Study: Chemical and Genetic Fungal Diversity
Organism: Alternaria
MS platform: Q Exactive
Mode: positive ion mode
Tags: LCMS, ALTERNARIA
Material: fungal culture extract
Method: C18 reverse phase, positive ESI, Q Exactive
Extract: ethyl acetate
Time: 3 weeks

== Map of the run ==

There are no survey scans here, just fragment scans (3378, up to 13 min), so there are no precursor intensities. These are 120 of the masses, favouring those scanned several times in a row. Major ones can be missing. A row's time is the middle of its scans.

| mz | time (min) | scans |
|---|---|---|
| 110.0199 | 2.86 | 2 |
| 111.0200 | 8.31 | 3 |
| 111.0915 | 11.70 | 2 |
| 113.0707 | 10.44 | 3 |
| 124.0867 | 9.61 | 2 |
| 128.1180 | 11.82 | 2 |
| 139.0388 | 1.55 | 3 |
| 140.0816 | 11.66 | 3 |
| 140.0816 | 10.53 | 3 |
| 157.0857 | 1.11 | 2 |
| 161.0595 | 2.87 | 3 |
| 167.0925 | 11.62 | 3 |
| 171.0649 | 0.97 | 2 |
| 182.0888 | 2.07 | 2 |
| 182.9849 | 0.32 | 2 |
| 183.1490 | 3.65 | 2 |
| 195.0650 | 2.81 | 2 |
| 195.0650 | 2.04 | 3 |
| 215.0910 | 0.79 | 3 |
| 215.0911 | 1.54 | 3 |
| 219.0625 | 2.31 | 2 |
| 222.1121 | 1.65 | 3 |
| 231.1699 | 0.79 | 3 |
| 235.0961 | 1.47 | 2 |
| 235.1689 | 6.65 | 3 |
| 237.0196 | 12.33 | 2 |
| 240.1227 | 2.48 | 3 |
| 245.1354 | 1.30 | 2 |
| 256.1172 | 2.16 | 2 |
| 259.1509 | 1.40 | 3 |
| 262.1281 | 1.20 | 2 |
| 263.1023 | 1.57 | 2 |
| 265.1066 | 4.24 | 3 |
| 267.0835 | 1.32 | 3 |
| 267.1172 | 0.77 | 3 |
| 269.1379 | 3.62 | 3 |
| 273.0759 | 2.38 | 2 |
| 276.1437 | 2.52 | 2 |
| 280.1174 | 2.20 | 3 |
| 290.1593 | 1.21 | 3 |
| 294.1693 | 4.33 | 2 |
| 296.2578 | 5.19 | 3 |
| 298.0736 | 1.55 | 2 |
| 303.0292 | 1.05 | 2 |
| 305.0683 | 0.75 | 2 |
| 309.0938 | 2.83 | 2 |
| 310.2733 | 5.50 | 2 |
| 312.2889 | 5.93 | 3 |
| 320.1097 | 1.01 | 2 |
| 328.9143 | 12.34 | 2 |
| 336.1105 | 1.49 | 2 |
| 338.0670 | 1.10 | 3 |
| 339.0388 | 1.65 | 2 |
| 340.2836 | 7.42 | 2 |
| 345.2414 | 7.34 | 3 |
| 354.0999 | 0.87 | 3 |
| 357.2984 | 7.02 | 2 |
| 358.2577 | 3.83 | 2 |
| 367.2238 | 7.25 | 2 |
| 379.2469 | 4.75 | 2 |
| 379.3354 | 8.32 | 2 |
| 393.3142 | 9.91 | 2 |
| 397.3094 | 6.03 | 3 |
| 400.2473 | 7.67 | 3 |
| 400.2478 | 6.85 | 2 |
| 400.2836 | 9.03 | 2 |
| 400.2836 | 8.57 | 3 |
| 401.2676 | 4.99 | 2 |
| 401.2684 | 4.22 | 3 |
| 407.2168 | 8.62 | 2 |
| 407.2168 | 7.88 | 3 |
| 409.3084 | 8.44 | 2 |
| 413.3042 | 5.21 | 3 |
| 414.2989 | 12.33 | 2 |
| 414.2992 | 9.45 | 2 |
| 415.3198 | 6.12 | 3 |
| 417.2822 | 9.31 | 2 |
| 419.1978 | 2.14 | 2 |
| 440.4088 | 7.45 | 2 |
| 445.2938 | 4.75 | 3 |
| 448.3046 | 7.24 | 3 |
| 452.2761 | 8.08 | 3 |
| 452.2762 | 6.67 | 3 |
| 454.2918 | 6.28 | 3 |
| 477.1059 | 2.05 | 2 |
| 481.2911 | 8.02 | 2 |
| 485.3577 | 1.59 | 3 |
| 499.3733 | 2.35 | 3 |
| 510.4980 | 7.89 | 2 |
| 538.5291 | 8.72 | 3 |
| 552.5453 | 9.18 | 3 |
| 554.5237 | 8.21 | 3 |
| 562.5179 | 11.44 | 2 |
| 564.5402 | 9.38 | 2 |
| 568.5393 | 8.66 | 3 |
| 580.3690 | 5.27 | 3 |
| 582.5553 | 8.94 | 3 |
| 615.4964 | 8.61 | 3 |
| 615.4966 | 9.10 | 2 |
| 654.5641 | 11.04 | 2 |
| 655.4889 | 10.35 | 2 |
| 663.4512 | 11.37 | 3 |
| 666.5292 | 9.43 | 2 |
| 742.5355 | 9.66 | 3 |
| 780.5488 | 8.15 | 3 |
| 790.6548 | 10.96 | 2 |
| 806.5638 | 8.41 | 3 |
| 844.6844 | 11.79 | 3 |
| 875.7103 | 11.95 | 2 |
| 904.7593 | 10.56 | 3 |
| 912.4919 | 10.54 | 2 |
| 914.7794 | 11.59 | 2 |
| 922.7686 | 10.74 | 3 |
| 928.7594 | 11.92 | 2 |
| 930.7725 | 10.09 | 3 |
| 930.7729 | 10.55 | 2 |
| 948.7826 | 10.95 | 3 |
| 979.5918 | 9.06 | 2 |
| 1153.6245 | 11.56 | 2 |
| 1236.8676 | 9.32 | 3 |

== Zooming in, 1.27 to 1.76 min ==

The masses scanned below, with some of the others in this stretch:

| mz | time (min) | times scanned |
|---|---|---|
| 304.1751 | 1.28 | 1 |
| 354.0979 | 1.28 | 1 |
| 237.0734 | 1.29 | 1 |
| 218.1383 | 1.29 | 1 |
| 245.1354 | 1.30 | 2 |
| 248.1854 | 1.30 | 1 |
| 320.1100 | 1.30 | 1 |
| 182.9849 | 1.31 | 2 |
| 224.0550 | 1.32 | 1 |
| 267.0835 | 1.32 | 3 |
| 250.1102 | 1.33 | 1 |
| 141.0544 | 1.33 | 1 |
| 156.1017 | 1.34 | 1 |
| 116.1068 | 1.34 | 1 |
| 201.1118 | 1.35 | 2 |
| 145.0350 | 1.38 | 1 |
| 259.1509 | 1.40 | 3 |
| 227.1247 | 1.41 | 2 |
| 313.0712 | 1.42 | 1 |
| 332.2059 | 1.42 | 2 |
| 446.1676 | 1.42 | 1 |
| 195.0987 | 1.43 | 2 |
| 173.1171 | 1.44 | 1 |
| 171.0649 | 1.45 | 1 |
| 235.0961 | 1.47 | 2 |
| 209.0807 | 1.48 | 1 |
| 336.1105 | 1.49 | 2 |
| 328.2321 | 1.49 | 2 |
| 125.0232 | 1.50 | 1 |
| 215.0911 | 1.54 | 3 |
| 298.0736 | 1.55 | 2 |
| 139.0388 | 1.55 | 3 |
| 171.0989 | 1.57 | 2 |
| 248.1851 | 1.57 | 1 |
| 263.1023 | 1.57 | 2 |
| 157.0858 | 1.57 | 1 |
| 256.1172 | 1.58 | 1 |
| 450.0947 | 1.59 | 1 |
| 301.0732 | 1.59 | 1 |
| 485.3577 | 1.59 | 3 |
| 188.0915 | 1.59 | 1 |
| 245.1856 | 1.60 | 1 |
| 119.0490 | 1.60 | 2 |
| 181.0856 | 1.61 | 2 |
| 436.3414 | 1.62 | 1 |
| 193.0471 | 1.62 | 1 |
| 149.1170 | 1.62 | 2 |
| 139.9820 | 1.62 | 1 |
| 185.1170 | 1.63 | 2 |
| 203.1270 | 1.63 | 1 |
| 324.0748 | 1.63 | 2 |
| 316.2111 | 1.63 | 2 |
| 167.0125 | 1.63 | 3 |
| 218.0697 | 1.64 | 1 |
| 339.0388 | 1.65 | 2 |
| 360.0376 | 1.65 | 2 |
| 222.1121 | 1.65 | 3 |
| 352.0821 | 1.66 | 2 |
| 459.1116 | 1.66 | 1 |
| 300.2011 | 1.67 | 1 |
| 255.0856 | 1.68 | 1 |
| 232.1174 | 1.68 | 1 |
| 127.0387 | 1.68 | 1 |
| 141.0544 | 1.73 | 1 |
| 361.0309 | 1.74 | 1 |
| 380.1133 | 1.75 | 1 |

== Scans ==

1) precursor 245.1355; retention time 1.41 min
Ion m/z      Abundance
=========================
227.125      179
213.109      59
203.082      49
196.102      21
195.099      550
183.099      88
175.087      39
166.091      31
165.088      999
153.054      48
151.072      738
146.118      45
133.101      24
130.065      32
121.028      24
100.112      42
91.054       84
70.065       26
Neutral losses: H2O to 227.125. Ion formula probably C8H17N6O3+.

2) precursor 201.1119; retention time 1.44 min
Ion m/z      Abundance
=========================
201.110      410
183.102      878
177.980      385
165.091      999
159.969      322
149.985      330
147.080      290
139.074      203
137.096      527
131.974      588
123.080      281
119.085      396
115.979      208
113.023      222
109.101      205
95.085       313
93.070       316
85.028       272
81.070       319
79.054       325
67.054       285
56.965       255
Neutral losses: H2O to 183.102, 2 H2O to 165.091, 3 H2O to 147.080, CH2O2 + H2O to 137.096. C10H17O4+; most likely C10H16O4 as [M+H]+. No structure assigned.

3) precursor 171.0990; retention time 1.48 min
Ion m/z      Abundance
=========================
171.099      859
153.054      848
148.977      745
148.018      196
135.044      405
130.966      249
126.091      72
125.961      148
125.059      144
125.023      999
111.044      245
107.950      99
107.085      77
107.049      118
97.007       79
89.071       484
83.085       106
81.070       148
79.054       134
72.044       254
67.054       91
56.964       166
Small ions: 126.091 C7H12NO+, 125.059 C7H9O2+, 111.044 C6H7O2+. No formula scored well. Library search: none.

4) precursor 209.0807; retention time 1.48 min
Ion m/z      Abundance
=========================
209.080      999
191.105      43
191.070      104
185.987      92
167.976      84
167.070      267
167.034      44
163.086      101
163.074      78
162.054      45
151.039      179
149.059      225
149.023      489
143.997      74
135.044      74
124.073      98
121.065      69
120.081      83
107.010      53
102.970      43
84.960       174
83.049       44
Neutral losses: H2O to 191.070, C2H2O to 167.070, CH2O2 to 163.074, C2H4O2 to 149.059. Small ions: 121.065 C8H9O+, 83.049 C5H7O+. Formula candidates: C11H13O4+, score 0.91. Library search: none.

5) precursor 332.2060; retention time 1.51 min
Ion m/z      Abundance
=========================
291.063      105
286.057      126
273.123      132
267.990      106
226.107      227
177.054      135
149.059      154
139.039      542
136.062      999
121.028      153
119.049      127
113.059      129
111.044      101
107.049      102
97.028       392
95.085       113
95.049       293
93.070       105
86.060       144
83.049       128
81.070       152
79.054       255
C16H30NO6+; most likely C16H26O6 as [M+NH4]+. No structure assigned. A better scan would help confirm this.

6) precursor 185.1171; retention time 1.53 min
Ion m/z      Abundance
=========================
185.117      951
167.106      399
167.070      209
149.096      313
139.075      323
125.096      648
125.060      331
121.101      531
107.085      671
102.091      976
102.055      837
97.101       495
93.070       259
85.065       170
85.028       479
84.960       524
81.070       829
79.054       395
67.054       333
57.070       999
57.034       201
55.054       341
Neutral losses: H2O to 167.106, 2 H2O to 149.096, C2H6O to 139.075, C2H4O2 to 125.096. Small ions: 125.096 C8H13O+, 107.085 C8H11+, 97.101 C7H13+, 81.070 C6H9+, 57.070 C4H9+. No formula scored well. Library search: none.

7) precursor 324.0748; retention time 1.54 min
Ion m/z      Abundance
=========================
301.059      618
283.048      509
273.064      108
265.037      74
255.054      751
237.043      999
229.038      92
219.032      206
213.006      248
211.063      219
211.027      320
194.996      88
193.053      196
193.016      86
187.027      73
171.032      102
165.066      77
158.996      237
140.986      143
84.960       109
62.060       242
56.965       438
Reads as metal adduct ion.

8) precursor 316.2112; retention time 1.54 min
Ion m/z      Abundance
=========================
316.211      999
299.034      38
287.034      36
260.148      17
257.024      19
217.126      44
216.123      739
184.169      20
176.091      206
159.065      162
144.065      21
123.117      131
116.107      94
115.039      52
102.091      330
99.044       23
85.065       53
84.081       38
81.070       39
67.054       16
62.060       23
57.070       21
Tentatively COC(=O)CCC(=O)OCCN1C(C)(C)CC(O)CC1(C)C (C16H29NO5, [M+H]+).
Candidates for C16H29NO5 [M+H]+, with the chance of each:
COC(=O)CCC(=O)OCCN1C(C)(C)CC(O)CC1(C)C (63%)
C=C(CC(=O)OC)OOCCN1C(C)(C)CC(O)CC1(C)C (6%)
COC(=O)CCC(=O)OCCN1C(C)(C)CCC(O)C1(C)C (3%)
not listed (28%)

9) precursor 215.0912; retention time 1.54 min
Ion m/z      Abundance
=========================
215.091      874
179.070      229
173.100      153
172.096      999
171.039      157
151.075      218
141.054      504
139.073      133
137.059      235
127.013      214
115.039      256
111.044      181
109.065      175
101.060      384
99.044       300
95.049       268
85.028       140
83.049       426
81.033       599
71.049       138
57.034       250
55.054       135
Neutral losses: 2 H2O to 179.070, CH2O2 + H2O to 151.075, C5H8O4 to 83.049. Assigned ions: 141.054 C7H9O3+, 101.060 C5H9O2+, 83.049 C5H7O+, 81.033 C5H5O+. C10H15O5+; most likely C10H14O5 as [M+H]+. No structure assigned.

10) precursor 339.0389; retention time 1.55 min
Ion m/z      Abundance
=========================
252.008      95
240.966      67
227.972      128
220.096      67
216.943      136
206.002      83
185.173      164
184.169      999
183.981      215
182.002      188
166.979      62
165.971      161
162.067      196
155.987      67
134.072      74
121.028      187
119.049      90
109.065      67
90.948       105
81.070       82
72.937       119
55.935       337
Likely iron adduct ion: FeC13H17NO6+.

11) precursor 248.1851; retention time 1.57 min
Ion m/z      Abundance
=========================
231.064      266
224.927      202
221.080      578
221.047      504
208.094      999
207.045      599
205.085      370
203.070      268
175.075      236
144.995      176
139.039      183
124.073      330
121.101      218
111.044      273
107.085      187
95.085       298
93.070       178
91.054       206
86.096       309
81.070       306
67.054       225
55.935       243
Ion formula probably C12H26NO4+. This ion alone may not settle the call. Some main peaks are unassigned, so the spectrum may be mixed.

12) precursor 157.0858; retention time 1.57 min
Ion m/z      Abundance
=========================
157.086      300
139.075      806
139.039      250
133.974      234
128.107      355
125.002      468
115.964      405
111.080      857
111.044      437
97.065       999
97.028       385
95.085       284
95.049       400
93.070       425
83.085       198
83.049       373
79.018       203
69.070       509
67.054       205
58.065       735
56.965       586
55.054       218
Neutral losses: H2O to 139.075, CH2O2 to 111.080, C2H6O to 111.044, C2H4O2 to 97.065. Small ions: 139.075 C8H11O2+, 111.080 C7H11O+, 111.044 C6H7O2+, 97.065 C6H9O+, 69.070 C5H9+. No formula scored well. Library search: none.

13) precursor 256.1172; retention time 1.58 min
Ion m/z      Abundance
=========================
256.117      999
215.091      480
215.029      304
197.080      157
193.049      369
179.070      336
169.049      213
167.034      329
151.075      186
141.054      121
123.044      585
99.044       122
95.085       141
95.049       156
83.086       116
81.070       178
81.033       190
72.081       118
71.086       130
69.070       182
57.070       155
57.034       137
The ion is C12H18NO5+. A better scan would help confirm this.

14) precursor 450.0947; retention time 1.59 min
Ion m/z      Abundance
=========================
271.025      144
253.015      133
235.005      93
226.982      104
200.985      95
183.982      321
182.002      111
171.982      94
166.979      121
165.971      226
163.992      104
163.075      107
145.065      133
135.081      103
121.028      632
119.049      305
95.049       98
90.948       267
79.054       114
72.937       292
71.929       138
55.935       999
Small ions: 135.081 C9H11O+, 95.049 C6H7O+, 79.054 C6H7+. No formula scored well. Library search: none.

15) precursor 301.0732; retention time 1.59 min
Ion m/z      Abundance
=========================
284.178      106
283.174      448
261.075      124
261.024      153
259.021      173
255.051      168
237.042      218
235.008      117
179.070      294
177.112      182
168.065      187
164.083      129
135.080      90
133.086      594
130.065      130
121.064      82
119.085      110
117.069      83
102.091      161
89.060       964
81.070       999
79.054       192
Small ions: 133.086 C6H13O3+, 130.065 C9H8N+, 89.060 C4H9O2+, 81.070 C6H9+, 79.054 C6H7+. No formula scored well. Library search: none.

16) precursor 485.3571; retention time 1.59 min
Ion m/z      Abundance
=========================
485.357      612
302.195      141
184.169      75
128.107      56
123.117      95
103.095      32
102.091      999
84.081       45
Fragments: 302.195 C15H28NO5+, 102.091 C5H12NO+. [M+H]+ of C26H48N2O6, probably CC1(C)CC(OC(=O)CCC(=O)OC2CC(C)(C)N(CCO)C(C)(C)C2)CC(C)(C)N1CCO. Likely class: Piperidines.
Candidates for C26H48N2O6 [M+H]+, with the chance of each:
CC1(C)CC(OC(=O)CCC(=O)OC2CC(C)(C)N(CCO)C(C)(C)C2)CC(C)(C)N1CCO (72%)
CCON1C(C)(C)CC(OC(=O)CCC(=O)OC2CC(C)(C)N(OCC)C(C)(C)C2)CC1(C)C (4%)
not listed (24%)

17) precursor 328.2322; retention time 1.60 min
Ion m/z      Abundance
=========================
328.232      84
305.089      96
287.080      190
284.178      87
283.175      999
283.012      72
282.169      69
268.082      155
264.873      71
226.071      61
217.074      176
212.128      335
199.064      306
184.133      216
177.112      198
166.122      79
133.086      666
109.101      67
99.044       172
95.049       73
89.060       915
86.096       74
Neutral losses: C2H7N to 283.175. Ion formula probably C14H34NO7+. A better scan would help confirm this.

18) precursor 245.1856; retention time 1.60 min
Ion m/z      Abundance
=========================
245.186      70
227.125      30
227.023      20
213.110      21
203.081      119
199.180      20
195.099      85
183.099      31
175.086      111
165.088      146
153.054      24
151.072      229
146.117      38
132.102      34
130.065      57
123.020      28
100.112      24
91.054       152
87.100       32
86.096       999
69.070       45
C12H25N2O3+; most likely C12H24N2O3 as [M+H]+. No structure assigned. Likely class: Carboxylic acids and derivatives.
Candidates for C12H24N2O3 [M+H]+, with the chance of each:
Isoleucylisoleucine, CCC(C)C(N)C(=O)NC(C(=O)O)C(C)CC (9%)
H-Leu-Ile-OH, CCC(C)C(NC(=O)C(N)CC(C)C)C(=O)O (8%)
Leucylleucine, CC(C)CC(N)C(=O)NC(CC(C)C)C(=O)O (7%)
H-Ile-Leu-OH, CCC(C)C(N)C(=O)NC(CC(C)C)C(=O)O (5%)
not listed (71%)

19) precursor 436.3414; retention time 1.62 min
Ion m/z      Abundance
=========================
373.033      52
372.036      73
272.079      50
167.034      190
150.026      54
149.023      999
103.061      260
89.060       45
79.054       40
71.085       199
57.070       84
Fragments: 167.034 C8H7O4+, 149.023 C8H5O3+, 71.085 C5H11+, 57.070 C4H9+. C26H46NO4+; most likely C26H42O4 as [M+NH4]+. No structure assigned. Likely class: Benzene and substituted derivatives.
Candidates for C26H42O4 [M+NH4]+, with the chance of each:
Dinonyl phthalate, CCCCCCCCCOC(=O)c1ccccc1C(=O)OCCCCCCCCC (13%)
Di(2,6-dimethyl-4-heptyl) phthalate, CC(C)CC(CC(C)C)OC(=O)c1ccccc1C(=O)OC(CC(C)C)CC(C)C (4%)
not listed (83%)

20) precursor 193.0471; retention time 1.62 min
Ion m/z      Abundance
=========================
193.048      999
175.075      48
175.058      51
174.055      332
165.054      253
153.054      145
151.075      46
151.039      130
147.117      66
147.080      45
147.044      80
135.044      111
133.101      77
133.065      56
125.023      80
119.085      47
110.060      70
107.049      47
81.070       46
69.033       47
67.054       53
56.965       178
Ion formula probably C8H10NaO4+. This ion alone may not settle the call.

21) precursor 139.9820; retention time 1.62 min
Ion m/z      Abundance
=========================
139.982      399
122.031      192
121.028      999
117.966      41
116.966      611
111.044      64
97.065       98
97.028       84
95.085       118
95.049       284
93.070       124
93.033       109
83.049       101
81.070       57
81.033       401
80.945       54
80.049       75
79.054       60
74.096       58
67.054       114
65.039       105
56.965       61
No formula scored well. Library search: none.

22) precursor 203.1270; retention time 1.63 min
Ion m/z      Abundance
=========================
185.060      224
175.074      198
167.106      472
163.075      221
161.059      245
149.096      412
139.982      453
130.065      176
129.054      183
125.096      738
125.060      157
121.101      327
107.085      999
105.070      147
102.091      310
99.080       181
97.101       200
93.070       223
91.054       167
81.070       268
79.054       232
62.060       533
Neutral losses: 2 H2O to 167.106, 3 H2O to 149.096. C10H19O4+; most likely C10H18O4 as [M+H]+. No structure assigned.

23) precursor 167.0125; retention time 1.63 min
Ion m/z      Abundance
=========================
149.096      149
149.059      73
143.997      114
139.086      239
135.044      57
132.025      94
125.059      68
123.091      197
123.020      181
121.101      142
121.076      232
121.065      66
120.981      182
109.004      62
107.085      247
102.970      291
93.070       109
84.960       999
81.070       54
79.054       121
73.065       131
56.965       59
Reads as inorganic or metal-containing ion. A better scan would help confirm this.

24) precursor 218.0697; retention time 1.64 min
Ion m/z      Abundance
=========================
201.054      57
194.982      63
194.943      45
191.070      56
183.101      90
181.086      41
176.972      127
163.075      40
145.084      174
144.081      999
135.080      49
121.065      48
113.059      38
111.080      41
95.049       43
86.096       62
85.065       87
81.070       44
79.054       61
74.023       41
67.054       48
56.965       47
Small ions: 144.081 C10H10N+, 86.096 C5H12N+, 85.065 C5H9O+, 79.054 C6H7+. No formula scored well. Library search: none.

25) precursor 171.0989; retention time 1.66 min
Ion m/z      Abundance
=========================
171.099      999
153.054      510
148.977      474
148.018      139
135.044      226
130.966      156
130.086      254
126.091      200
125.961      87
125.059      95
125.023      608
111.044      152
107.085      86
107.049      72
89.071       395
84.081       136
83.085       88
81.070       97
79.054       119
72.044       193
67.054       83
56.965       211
Small ions: 130.086 C6H12NO2+, 126.091 C7H12NO+, 125.059 C7H9O2+, 111.044 C6H7O2+. No formula scored well. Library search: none.

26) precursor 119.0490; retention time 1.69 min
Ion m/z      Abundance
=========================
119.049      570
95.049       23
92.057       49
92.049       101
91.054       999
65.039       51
Neutral losses: CO to 91.054. The ion is C8H7O+.

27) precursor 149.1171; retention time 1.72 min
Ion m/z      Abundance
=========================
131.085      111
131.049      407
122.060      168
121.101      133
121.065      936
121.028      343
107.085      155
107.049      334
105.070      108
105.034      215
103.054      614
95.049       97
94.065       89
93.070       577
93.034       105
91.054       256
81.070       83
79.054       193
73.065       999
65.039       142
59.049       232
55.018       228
C7H17O3+; most likely C7H16O3 as [M+H]+. No structure assigned.

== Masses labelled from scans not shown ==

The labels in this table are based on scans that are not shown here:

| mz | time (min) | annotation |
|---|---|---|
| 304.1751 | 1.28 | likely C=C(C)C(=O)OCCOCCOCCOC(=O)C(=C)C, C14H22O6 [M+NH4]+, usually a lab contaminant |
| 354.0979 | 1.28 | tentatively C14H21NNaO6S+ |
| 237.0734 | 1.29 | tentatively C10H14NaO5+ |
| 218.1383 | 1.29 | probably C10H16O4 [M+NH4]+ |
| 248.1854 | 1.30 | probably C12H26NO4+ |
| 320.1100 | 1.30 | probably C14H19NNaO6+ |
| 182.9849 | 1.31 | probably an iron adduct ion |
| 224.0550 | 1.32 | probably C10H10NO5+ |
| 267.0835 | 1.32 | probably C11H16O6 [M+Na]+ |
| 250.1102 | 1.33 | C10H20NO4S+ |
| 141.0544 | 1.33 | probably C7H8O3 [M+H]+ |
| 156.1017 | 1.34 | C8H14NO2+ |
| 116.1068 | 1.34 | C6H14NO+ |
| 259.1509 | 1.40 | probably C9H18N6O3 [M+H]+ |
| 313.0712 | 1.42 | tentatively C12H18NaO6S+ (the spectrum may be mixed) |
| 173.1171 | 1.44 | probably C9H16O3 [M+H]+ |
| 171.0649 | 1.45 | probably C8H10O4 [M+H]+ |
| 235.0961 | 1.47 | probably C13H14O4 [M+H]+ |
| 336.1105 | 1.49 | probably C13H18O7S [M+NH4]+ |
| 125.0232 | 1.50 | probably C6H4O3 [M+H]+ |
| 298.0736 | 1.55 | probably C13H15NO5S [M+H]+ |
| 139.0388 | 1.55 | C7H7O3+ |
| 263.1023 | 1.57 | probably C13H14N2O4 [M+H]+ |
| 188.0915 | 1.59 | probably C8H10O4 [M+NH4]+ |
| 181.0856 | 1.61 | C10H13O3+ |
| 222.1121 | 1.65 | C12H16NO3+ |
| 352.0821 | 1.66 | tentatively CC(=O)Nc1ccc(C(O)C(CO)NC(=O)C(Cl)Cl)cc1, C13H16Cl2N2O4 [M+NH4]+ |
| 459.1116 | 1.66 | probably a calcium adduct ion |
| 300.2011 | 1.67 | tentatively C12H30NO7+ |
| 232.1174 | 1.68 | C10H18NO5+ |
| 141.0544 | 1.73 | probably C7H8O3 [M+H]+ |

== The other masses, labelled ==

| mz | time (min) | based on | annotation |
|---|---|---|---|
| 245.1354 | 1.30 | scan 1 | tentatively C8H17N6O3+ |
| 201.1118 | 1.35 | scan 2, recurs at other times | probably C10H16O4 [M+H]+ (perhaps background, or a peak's tail) |
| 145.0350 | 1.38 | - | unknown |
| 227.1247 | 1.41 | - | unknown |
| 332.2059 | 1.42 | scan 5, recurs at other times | probably C16H26O6 [M+NH4]+ (perhaps background, or a peak's tail) |
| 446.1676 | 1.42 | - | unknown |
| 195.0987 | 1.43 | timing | probably [M+Na]+ of the molecule that gives 173.1171 (C9H16O3) |
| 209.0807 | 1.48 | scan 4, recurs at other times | unknown (perhaps background, or a peak's tail) |
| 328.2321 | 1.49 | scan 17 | tentatively C14H34NO7+ |
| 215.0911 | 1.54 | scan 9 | probably C10H14O5 [M+H]+ |
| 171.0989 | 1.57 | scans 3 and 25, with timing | probably [M+Na]+ of the molecule that gives 149.1170 (C7H16O3) |
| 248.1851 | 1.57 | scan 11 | tentatively C12H26NO4+ (the spectrum may be mixed) |
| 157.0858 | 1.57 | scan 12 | unknown |
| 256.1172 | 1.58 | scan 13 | probably C12H18NO5+ |
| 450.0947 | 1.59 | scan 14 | unknown |
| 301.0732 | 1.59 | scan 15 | unknown |
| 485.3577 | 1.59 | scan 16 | likely CC1(C)CC(OC(=O)CCC(=O)OC2CC(C)(C)N(CCO)C(C)(C)C2)CC(C)(C)N1CCO, C26H48N2O6 [M+H]+, usually a lab contaminant |
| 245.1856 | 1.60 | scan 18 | probably C12H24N2O3 [M+H]+ |
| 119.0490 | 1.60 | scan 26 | C8H7O+ |
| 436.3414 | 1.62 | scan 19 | probably C26H42O4 [M+NH4]+ |
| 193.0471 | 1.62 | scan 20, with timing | probably [M+Na]+ of the molecule that gives 188.0915 (C8H10O4) |
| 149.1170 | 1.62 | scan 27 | probably C7H16O3 [M+H]+ |
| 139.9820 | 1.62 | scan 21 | unknown |
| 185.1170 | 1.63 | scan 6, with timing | probably [M+H-H2O]+ of the molecule that gives 203.1270 (C10H18O4) |
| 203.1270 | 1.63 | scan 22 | probably C10H18O4 [M+H]+ |
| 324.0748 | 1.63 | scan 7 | probably a metal adduct ion |
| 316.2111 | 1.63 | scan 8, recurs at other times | tentatively COC(=O)CCC(=O)OCCN1C(C)(C)CC(O)CC1(C)C, C16H29NO5 [M+H]+, usually a lab contaminant (perhaps background, or a peak's tail) |
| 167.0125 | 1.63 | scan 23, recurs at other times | probably an inorganic or metal-containing ion (perhaps background, or a peak's tail) |
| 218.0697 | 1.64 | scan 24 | unknown |
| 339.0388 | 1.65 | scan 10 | probably an iron adduct ion |
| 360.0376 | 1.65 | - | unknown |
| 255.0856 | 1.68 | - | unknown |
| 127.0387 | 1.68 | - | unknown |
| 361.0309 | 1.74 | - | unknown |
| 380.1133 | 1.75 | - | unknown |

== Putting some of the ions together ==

- At 1.44 min, 2 masses probably come from one molecule, C9H16O3: 173.1171 [M+H]+ and 195.0987 [M+Na]+.
- At 1.59 min, 2 masses probably come from one molecule, C8H10O4: 188.0915 [M+NH4]+ and 193.0471 [M+Na]+.
- At 1.62 min, 2 masses probably come from one molecule, C7H16O3: 149.1170 [M+H]+ and 171.0989 [M+Na]+.
- At 1.63 min, 2 masses probably come from one molecule, C10H18O4: 203.1270 [M+H]+ and 185.1170 [M+H-H2O]+.